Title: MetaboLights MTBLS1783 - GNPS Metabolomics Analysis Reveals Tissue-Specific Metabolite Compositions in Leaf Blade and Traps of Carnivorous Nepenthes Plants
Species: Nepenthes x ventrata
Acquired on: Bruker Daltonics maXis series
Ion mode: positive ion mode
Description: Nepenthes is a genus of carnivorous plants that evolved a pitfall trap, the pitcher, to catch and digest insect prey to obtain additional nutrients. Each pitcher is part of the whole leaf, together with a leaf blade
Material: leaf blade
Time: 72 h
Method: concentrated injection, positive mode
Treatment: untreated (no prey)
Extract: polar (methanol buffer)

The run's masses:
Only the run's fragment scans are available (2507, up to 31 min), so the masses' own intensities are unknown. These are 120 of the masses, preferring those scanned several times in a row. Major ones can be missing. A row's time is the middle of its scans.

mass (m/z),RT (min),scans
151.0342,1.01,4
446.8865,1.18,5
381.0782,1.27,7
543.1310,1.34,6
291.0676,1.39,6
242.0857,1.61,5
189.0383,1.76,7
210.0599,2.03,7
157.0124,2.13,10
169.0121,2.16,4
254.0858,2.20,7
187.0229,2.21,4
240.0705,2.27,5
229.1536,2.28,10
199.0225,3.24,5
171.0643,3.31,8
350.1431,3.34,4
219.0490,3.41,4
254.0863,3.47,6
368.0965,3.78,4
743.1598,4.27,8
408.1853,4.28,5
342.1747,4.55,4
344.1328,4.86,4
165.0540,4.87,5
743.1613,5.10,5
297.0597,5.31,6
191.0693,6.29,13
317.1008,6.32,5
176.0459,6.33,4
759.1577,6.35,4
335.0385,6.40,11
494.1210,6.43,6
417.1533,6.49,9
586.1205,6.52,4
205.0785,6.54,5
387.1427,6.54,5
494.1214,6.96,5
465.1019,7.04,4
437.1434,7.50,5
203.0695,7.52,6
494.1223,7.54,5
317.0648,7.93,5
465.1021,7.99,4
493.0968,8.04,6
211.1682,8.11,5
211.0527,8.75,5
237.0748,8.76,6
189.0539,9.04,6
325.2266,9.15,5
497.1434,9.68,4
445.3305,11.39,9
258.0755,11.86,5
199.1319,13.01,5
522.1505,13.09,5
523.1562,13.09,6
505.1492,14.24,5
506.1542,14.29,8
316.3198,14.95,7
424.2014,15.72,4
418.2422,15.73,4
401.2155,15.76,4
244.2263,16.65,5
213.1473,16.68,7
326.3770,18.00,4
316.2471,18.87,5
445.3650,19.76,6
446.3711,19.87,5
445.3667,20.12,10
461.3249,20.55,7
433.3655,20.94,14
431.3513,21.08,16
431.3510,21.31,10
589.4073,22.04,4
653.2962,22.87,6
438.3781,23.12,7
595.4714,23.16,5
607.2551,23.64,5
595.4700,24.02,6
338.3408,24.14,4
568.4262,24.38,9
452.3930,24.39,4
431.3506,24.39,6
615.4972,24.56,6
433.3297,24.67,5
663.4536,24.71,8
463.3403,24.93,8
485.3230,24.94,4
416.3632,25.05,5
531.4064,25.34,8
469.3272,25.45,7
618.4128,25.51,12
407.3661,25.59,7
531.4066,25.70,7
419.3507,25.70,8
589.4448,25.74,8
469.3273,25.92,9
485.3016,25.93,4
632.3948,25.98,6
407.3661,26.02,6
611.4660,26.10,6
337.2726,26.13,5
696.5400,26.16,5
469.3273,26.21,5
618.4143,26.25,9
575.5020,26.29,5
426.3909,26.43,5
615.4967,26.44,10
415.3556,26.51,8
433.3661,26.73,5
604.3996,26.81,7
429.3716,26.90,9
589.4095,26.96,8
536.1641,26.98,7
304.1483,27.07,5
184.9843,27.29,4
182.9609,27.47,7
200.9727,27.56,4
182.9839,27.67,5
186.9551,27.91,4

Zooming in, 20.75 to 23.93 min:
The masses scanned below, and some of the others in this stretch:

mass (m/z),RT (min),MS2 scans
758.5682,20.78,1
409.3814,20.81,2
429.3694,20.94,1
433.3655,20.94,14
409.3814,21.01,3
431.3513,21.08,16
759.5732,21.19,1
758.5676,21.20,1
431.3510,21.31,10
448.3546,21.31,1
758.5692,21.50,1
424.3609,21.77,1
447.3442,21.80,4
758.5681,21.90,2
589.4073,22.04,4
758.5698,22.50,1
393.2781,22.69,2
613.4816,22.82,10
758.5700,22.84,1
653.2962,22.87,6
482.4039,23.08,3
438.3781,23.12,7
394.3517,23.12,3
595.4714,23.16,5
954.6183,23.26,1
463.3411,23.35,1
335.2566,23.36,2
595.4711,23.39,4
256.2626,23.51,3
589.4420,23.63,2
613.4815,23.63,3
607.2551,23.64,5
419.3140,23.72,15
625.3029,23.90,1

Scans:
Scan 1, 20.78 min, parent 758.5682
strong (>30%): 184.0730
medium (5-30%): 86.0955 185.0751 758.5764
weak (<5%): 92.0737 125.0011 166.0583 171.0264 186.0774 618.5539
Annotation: Fragments are those of a phosphatidylcholine. Mass fits PC 34:2, C42H80NO8P, as [M+H]+. Only the total of carbons and double bonds is known.
Peak formulas, by exact mass:
86.0955: C5H12N+
184.0730: C5H15NO4P+
758.5764: C42H81NO8P+ precursor

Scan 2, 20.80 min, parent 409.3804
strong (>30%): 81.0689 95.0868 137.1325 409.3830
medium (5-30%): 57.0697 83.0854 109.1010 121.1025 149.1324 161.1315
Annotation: Ion formula C30H49+; adduct and structure open.
Ranked candidates:
obtusifoliol, C=C(CCC(C)C1CCC2(C)C3=C(CCC12C)C1(C)CCC(O)C(C)C1CC3)C(C)C as [M+H-H2O]+: 0.11
C=C(C)C1CCC2(C)CCC3(C)C(CCC4C5(C)CCC(=C(C)C)C5CCC43C)C12 as [M+H]+: 0.06
something else: 0.83
Peak formulas, by exact mass:
57.0697: C4H9+
81.0689: C6H9+
83.0854: C6H11+
109.1010: C8H13+
137.1325: C10H17+
149.1324: C11H17+
161.1315: C12H17+
409.3830: C30H49+ precursor

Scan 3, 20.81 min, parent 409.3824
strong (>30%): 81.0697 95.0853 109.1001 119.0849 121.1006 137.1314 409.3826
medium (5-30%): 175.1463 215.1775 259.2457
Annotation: Ion formula C30H49+; adduct and structure open.
Peak formulas, by exact mass:
81.0697: C6H9+
95.0853: C7H11+
109.1001: C8H13+
119.0849: C9H11+
121.1006: C9H13+
137.1314: C10H17+
409.3826: C30H49+ precursor

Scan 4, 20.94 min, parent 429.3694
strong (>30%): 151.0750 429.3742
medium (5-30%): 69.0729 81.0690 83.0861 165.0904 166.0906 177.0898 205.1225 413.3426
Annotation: Ion formula probably C29H49O2+.
Peak formulas, by exact mass:
81.0690: C6H9+
83.0861: C6H11+
151.0750: C9H11O2+
165.0904: C10H13O2+
177.0898: C11H13O2+
205.1225: C13H17O2+
413.3426: C28H45O2+ loss of CH4
429.3742: C29H49O2+ precursor

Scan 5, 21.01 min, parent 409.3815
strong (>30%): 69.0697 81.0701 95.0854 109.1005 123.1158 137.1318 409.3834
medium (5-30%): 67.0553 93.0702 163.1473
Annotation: Ion formula C30H49+; adduct and structure open.
Peak formulas, by exact mass:
69.0697: C5H9+
81.0701: C6H9+
93.0702: C7H9+
95.0854: C7H11+
109.1005: C8H13+
123.1158: C9H15+
137.1318: C10H17+
163.1473: C12H19+
409.3834: C30H49+ precursor

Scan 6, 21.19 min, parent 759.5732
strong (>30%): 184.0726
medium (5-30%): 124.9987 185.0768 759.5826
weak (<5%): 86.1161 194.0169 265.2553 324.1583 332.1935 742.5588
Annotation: Likely the lipid PC 34:2 (C42H80NO8P, [M+H]+). What was isolated is the M+1 isotope of that ion.

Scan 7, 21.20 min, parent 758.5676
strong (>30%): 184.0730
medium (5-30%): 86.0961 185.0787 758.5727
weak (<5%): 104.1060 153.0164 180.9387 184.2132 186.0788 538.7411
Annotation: Fragments are those of a phosphatidylcholine. Mass fits PC 34:2, C42H80NO8P, as [M+H]+.
Peak formulas, by exact mass:
86.0961: C5H12N+
184.0730: C5H15NO4P+
758.5727: C42H81NO8P+ precursor

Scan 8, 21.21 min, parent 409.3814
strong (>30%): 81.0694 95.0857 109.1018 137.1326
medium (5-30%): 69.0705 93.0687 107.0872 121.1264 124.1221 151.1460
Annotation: Ion formula C30H49+; adduct and structure open.
Ranked candidates for C30H50O [M+H-H2O]+:
3-Epilupeol, C=C(C)C1CCC2(C)CCC3(C)C(CCC4C5(C)CCC(O)C(C)(C)C5CCC43C)C12: 0.22
something else: 0.78
Peak formulas, by exact mass:
69.0705: C5H9+
81.0694: C6H9+
93.0687: C7H9+
95.0857: C7H11+
109.1018: C8H13+
137.1326: C10H17+

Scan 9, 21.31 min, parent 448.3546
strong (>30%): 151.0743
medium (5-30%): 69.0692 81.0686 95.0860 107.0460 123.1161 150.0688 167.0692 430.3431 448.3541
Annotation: Candidate ion formulas, none certain: C24H51NO4P+ 0.12. Precursor loses H2O to 430.3431. Low-mass fragments fit 123.1161 C9H15+, 95.0860 C7H11+, 69.0692 C5H9+.

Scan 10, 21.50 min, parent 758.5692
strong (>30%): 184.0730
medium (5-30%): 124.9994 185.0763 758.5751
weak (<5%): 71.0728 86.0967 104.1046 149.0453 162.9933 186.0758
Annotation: [M+H]+ of PC 34:2, C42H80NO8P (rule-based lipid annotation).
Peak formulas, by exact mass:
86.0967: C5H12N+
124.9994: C2H6O4P+
184.0730: C5H15NO4P+
758.5751: C42H81NO8P+ precursor

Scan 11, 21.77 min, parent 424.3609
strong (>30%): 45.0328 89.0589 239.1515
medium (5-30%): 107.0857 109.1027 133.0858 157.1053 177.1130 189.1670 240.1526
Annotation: [M+NH4]+ of C22H46O6; probably Laureth-5, CCCCCCCCCCCCOCCOCCOCCOCCOCCO or a near isomer.
Peak formulas, by exact mass:
45.0328: C2H5O+
107.0857: C8H11+

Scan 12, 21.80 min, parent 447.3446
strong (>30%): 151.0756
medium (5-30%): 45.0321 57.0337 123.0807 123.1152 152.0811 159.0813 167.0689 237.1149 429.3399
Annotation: Ion formula C28H47O4+; adduct and structure open. Likely class: Prenol lipids.
Ranked candidates for C28H46O4 [M+H]+:
13'-Carboxy-gamma-tocopherol, Cc1c(O)cc2c(c1C)OC(C)(CCCC(C)CCCC(C)CCCC(C)C(=O)O)CC2: 0.20
COc1cc(C)c2c(c1)CCC(C)(CCCC(C)CCCC(C)CCCC(C)C(=O)O)O2: 0.06
something else: 0.74
Peak formulas, by exact mass:
57.0337: C3H5O+
123.0807: C8H11O+
151.0756: C9H11O2+
167.0689: C9H11O3+

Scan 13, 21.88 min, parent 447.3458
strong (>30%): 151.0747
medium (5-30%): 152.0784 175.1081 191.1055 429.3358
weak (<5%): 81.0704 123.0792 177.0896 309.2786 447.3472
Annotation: Ion formula C28H47O4+; adduct and structure open. Likely class: Prenol lipids.
Peak formulas, by exact mass:
151.0747: C9H11O2+
191.1055: C12H15O2+
429.3358: C28H45O3+ loss of H2O
447.3472: C28H47O4+ precursor

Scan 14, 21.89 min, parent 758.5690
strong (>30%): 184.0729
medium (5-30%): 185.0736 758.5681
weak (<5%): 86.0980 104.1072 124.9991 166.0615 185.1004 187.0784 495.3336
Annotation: Lipid: PC 34:2 (C42H80NO8P, [M+H]+).
Peak formulas, by exact mass:
104.1072: C5H14NO+
184.0729: C5H15NO4P+
758.5681: C42H81NO8P+ precursor

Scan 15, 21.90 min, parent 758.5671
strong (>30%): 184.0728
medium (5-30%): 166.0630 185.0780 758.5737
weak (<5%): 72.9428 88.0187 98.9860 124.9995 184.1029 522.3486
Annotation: Fragments are those of a phosphatidylcholine. Mass fits PC 34:2, C42H80NO8P, as [M+H]+.
Peak formulas, by exact mass:
166.0630: C5H13NO3P+
184.0728: C5H15NO4P+
758.5737: C42H81NO8P+ precursor

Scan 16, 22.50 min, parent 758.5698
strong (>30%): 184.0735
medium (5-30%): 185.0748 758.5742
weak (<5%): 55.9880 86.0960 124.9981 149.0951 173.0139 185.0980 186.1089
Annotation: phosphatidylcholine; PC 34:2; C42H80NO8P; [M+H]+.
Peak formulas, by exact mass:
184.0735: C5H15NO4P+
758.5742: C42H81NO8P+ precursor

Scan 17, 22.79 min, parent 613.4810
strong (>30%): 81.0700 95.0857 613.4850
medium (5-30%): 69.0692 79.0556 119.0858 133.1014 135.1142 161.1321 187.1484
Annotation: Ion formula C39H65O5+; adduct and structure open.
Peak formulas, by exact mass:
69.0692: C5H9+
81.0700: C6H9+
95.0857: C7H11+
119.0858: C9H11+
133.1014: C10H13+
161.1321: C12H17+
187.1484: C14H19+
613.4850: C39H65O5+ precursor

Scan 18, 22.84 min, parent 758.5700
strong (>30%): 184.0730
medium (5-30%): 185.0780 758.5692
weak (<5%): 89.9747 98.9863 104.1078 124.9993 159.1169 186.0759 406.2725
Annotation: Level 3: PC 34:2 | C42H80NO8P | [M+H]+.
Peak formulas, by exact mass:
184.0730: C5H15NO4P+
758.5692: C42H81NO8P+ precursor

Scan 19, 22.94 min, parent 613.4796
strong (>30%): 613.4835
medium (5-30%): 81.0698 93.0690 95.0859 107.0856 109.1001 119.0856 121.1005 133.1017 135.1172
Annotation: Likely formula C39H64O5 ([M+H]+, ion C39H65O5+). Likely class: Glycerolipids.
Peak formulas, by exact mass:
81.0698: C6H9+
93.0690: C7H9+
95.0859: C7H11+
107.0856: C8H11+
109.1001: C8H13+
119.0856: C9H11+
121.1005: C9H13+
133.1017: C10H13+
135.1172: C10H15+
613.4835: C39H65O5+ precursor

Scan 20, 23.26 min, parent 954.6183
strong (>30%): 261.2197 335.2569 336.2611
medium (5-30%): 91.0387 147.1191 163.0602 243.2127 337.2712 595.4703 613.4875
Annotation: Low-mass fragments fit 91.0387 C3H7O3+.

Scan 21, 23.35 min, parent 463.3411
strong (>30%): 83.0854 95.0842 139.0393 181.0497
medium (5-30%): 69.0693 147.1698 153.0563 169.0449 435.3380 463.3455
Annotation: Ion formula probably C28H47O5+.

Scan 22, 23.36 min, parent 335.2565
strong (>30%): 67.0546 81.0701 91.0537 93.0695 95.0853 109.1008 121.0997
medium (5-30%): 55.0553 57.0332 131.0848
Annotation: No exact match. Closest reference: FA 18:3 methyl ester ([M+H]+ 293.2475), shifted by +42.0106 (+C2H2O). So [M+H]+ of C21H34O3. The link is tentative.
Peak formulas, by exact mass:
67.0546: C5H7+
81.0701: C6H9+
91.0537: C7H7+
93.0695: C7H9+
95.0853: C7H11+
109.1008: C8H13+
131.0848: C10H11+

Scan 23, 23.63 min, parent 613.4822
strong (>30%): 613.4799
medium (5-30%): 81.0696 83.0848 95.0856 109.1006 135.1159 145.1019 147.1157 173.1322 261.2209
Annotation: Likely formula C39H64O5 ([M+H]+, ion C39H65O5+). Likely class: Glycerolipids.
Peak formulas, by exact mass:
81.0696: C6H9+
83.0848: C6H11+
95.0856: C7H11+
109.1006: C8H13+
135.1159: C10H15+
145.1019: C11H13+
147.1157: C11H15+
173.1322: C13H17+
261.2209: C18H29O+
613.4799: C39H65O5+ precursor

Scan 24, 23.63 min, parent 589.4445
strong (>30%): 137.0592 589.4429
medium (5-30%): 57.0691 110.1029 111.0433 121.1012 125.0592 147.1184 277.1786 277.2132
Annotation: Ion formula probably C36H61O6+.
Peak formulas, by exact mass:
57.0691: C4H9+
111.0433: C6H7O2+
121.1012: C9H13+
125.0592: C7H9O2+
137.0592: C8H9O2+
277.1786: C17H25O3+
589.4429: C36H61O6+ precursor

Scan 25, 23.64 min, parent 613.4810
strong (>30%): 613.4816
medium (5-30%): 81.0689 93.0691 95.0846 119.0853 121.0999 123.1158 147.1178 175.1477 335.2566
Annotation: Ion formula C39H65O5+; adduct and structure open.
Peak formulas, by exact mass:
81.0689: C6H9+
93.0691: C7H9+
95.0846: C7H11+
119.0853: C9H11+
121.0999: C9H13+
123.1158: C9H15+
175.1477: C13H19+
335.2566: C21H35O3+
613.4816: C39H65O5+ precursor

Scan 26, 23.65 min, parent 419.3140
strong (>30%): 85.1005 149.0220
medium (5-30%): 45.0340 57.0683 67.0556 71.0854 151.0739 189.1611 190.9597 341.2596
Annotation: Ion formula C26H43O4+; adduct and structure open. Likely class: Benzene and substituted derivatives.
Ranked candidates for C26H42O4 [M+H]+:
Maxacalcitol, C=C1C(=CC=C2CCCC3(C)C2CCC3C(C)OCCC(C)(C)O)CC(O)CC1O: 0.10
Diisononyl phthalate, CC(C)CCCCCCOC(=O)c1ccccc1C(=O)OCCCCCCC(C)C: 0.08
Octyl decyl phthalate, CCCCCCCCCCOC(=O)c1ccccc1C(=O)OCCCCCCCC: 0.04
something else: 0.78
Peak formulas, by exact mass:
45.0340: C2H5O+
71.0854: C5H11+
85.1005: C6H13+
149.0220: C8H5O3+

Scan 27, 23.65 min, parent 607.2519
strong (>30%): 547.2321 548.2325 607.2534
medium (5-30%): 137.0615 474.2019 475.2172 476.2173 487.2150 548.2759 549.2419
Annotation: Ion formula probably C35H35N4O6+.
Peak formulas, by exact mass:
474.2019: C27H28N3O5+
476.2173: C27H30N3O5+
487.2150: C33H29NO3+•
547.2321: C33H31N4O4+ loss of C2H4O2
548.2325: C34H32N2O5+•
607.2534: C35H35N4O6+ precursor

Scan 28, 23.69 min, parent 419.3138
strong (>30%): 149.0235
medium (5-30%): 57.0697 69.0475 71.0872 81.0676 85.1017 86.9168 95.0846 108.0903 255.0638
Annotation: Ion formula C26H43O4+; adduct and structure open. Likely class: Benzene and substituted derivatives.
Ranked candidates for C26H42O4 [M+H]+:
Diisononyl phthalate, CC(C)CCCCCCOC(=O)c1ccccc1C(=O)OCCCCCCC(C)C: 0.26
Octyl decyl phthalate, CCCCCCCCCCOC(=O)c1ccccc1C(=O)OCCCCCCCC: 0.05
Dinonyl phthalate, CCCCCCCCCOC(=O)c1ccccc1C(=O)OCCCCCCCCC: 0.03
something else: 0.66
Peak formulas, by exact mass:
57.0697: C4H9+
85.1017: C6H13+
95.0846: C7H11+
149.0235: C8H5O3+

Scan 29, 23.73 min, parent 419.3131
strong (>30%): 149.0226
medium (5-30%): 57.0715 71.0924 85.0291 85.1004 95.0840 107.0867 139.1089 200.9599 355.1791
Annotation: Ion formula C26H43O4+; adduct and structure open. Likely class: Benzene and substituted derivatives.
Ranked candidates for C26H42O4 [M+H]+:
Diisononyl phthalate, CC(C)CCCCCCOC(=O)c1ccccc1C(=O)OCCCCCCC(C)C: 0.26
Octyl decyl phthalate, CCCCCCCCCCOC(=O)c1ccccc1C(=O)OCCCCCCCC: 0.04
something else: 0.70
Peak formulas, by exact mass:
85.0291: C4H5O2+
85.1004: C6H13+
149.0226: C8H5O3+

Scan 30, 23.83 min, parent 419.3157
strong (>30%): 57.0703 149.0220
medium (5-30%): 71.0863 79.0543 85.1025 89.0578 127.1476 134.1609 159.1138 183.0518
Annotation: Ion formula C26H43O4+; adduct and structure open. Likely class: Benzene and substituted derivatives.
Ranked candidates for C26H42O4 [M+H]+:
Diisononyl phthalate, CC(C)CCCCCCOC(=O)c1ccccc1C(=O)OCCCCCCC(C)C: 0.07
Octyl decyl phthalate, CCCCCCCCCCOC(=O)c1ccccc1C(=O)OCCCCCCCC: 0.04
Maxacalcitol, C=C1C(=CC=C2CCCC3(C)C2CCC3C(C)OCCC(C)(C)O)CC(O)CC1O: 0.03
something else: 0.86
Peak formulas, by exact mass:
57.0703: C4H9+
71.0863: C5H11+
79.0543: C6H7+
127.1476: C9H19+
149.0220: C8H5O3+

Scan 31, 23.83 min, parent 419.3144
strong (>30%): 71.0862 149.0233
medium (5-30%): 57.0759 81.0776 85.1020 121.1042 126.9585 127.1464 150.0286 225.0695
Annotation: Ion formula C26H43O4+; adduct and structure open. Likely class: Benzene and substituted derivatives.
Ranked candidates for C26H42O4 [M+H]+:
Diisononyl phthalate, CC(C)CCCCCCOC(=O)c1ccccc1C(=O)OCCCCCCC(C)C: 0.08
Octyl decyl phthalate, CCCCCCCCCCOC(=O)c1ccccc1C(=O)OCCCCCCCC: 0.04
something else: 0.88
Peak formulas, by exact mass:
71.0862: C5H11+
85.1020: C6H13+
149.0233: C8H5O3+

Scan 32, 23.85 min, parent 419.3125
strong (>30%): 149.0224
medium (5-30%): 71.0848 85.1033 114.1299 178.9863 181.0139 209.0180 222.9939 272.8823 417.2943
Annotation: Likely formula C26H42O4 ([M+H]+, ion C26H43O4+). Likely class: Benzene and substituted derivatives.
Ranked candidates for C26H42O4 [M+H]+:
Diisononyl phthalate, CC(C)CCCCCCOC(=O)c1ccccc1C(=O)OCCCCCCC(C)C: 0.10
Octyl decyl phthalate, CCCCCCCCCCOC(=O)c1ccccc1C(=O)OCCCCCCCC: 0.07
2-octadecoxycarbonylbenzoic acid, CCCCCCCCCCCCCCCCCCOC(=O)c1ccccc1C(=O)O: 0.05
Dinonyl phthalate, CCCCCCCCCOC(=O)c1ccccc1C(=O)OCCCCCCCCC: 0.04
1-O-heptyl 2-O-undecyl benzene-1,2-dicarboxylate, CCCCCCCCCCCOC(=O)c1ccccc1C(=O)OCCCCCCC: 0.04
something else: 0.70
Peak formulas, by exact mass:
71.0848: C5H11+
149.0224: C8H5O3+

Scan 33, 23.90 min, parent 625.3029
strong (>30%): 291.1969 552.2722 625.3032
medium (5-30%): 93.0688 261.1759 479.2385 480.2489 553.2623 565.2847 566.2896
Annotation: Precursor loses C2H4O2 to 565.2847.

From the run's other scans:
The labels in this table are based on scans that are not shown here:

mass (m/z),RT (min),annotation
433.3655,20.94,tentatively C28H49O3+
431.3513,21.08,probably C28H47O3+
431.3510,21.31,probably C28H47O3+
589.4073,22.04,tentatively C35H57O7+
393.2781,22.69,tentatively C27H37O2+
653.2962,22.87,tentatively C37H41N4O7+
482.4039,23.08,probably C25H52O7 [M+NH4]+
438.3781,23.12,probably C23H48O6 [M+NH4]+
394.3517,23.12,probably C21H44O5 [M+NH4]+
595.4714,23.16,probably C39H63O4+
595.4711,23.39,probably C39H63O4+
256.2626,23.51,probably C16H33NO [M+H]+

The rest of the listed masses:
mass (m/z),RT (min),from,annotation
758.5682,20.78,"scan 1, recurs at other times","PC 34:2, C42H80NO8P [M+H]+ (perhaps background, or a peak's tail)"
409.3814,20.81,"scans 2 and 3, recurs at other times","C30H49+ (perhaps background, or a peak's tail)"
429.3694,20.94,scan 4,tentatively C29H49O2+
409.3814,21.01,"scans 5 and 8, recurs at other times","C30H49+ (perhaps background, or a peak's tail)"
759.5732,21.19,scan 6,perhaps an isotope peak of C42H81NO8P+
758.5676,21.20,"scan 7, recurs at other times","PC 34:2, C42H80NO8P [M+H]+ (perhaps background, or a peak's tail)"
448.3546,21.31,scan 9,unlabelled
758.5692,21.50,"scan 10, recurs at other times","PC 34:2, C42H80NO8P [M+H]+ (perhaps background, or a peak's tail)"
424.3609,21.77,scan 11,"likely Laureth-5 or an isomer, C22H46O6 [M+NH4]+, usually a lab contaminant"
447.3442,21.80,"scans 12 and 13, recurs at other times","C28H47O4+ (perhaps background, or a peak's tail)"
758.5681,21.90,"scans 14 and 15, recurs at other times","PC 34:2, C42H80NO8P [M+H]+ (perhaps background, or a peak's tail)"
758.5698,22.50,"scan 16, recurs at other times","PC 34:2, C42H80NO8P [M+H]+ (perhaps background, or a peak's tail)"
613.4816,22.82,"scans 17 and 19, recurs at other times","probably C39H64O5 [M+H]+ (perhaps background, or a peak's tail)"
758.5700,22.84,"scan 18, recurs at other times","PC 34:2, C42H80NO8P [M+H]+ (perhaps background, or a peak's tail)"
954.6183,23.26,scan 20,unlabelled
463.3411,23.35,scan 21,tentatively C28H47O5+
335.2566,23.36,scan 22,probably C21H34O3 [M+H]+
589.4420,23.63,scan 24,tentatively C36H61O6+
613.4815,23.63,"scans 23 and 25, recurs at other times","probably C39H64O5 [M+H]+ (perhaps background, or a peak's tail)"
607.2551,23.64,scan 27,tentatively C35H35N4O6+
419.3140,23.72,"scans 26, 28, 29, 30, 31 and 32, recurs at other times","probably C26H42O4 [M+H]+ (perhaps background, or a peak's tail)"
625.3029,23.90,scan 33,unlabelled